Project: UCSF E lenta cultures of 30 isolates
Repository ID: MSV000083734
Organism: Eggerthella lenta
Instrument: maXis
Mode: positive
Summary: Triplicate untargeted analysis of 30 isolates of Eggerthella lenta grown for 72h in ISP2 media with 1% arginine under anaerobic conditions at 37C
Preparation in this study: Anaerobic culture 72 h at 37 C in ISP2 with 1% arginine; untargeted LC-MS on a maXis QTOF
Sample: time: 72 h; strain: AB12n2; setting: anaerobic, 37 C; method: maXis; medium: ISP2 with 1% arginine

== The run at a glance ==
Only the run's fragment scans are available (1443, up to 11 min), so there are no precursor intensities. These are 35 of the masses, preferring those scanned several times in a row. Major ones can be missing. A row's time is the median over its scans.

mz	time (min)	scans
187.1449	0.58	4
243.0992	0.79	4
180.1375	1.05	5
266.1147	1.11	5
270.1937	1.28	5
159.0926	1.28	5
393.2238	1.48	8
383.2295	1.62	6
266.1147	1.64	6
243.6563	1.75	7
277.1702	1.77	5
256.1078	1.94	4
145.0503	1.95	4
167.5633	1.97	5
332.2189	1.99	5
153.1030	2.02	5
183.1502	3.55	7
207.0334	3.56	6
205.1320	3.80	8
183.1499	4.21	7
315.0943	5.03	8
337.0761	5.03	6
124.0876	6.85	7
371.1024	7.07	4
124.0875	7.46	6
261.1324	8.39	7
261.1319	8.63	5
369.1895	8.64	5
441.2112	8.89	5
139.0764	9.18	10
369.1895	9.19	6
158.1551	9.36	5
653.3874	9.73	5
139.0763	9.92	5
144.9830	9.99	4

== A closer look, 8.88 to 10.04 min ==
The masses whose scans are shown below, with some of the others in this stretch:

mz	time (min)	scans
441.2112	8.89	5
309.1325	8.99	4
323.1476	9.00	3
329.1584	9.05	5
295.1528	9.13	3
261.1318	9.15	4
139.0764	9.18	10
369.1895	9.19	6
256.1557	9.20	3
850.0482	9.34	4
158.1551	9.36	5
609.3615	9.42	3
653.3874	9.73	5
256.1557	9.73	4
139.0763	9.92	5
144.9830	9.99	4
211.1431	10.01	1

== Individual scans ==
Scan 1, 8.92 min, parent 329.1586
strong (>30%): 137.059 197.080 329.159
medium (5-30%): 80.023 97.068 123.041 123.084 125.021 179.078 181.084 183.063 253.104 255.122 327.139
Tentative composition C14H26NaO7+. Another ion of the same compound would help confirm this.

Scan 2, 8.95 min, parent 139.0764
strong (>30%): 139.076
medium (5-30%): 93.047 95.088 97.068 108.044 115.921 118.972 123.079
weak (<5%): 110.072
Tentative composition C8H11O2+. This scan alone may not settle the call.

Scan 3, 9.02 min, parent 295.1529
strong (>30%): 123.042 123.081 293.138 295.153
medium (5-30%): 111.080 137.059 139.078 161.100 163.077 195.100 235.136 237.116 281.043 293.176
Low-mass fragments fit 123.081 C8H11O+.

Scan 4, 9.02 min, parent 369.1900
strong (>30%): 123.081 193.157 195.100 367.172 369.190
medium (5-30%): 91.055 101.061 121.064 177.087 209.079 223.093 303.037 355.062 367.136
Tentative composition C19H29O7+. The call may need more than this one scan.

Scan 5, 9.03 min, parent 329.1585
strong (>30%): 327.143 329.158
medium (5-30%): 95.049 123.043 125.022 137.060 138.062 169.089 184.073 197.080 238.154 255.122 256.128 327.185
Tentative composition C14H26NaO7+. Another ion of the same compound would help confirm this.

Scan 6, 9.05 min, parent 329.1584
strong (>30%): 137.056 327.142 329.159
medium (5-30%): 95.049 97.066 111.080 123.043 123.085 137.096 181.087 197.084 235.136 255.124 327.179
Tentative composition C14H26NaO7+. Another ion of the same compound would help confirm this.

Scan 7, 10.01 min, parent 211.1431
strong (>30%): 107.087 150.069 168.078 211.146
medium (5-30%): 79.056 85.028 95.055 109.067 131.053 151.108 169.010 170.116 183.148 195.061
Mass differences fit CO to 183.148. Low-mass fragments fit 85.028 C4H5O2+.

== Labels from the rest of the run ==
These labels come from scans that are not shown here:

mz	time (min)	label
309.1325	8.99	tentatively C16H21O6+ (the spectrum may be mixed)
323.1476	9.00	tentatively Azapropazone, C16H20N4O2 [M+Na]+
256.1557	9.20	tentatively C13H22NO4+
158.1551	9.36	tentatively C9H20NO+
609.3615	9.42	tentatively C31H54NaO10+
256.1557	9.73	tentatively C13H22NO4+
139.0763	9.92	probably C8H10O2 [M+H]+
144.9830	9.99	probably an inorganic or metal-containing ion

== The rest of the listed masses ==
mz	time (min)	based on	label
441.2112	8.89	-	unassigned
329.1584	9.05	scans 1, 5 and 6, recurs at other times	tentatively C14H26NaO7+ (perhaps background, or a peak's tail)
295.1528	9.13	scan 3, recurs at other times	unassigned (perhaps background, or a peak's tail)
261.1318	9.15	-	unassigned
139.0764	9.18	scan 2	tentatively C8H11O2+
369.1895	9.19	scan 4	tentatively C19H29O7+
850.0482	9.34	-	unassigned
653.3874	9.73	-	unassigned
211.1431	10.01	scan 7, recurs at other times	unassigned (perhaps background, or a peak's tail)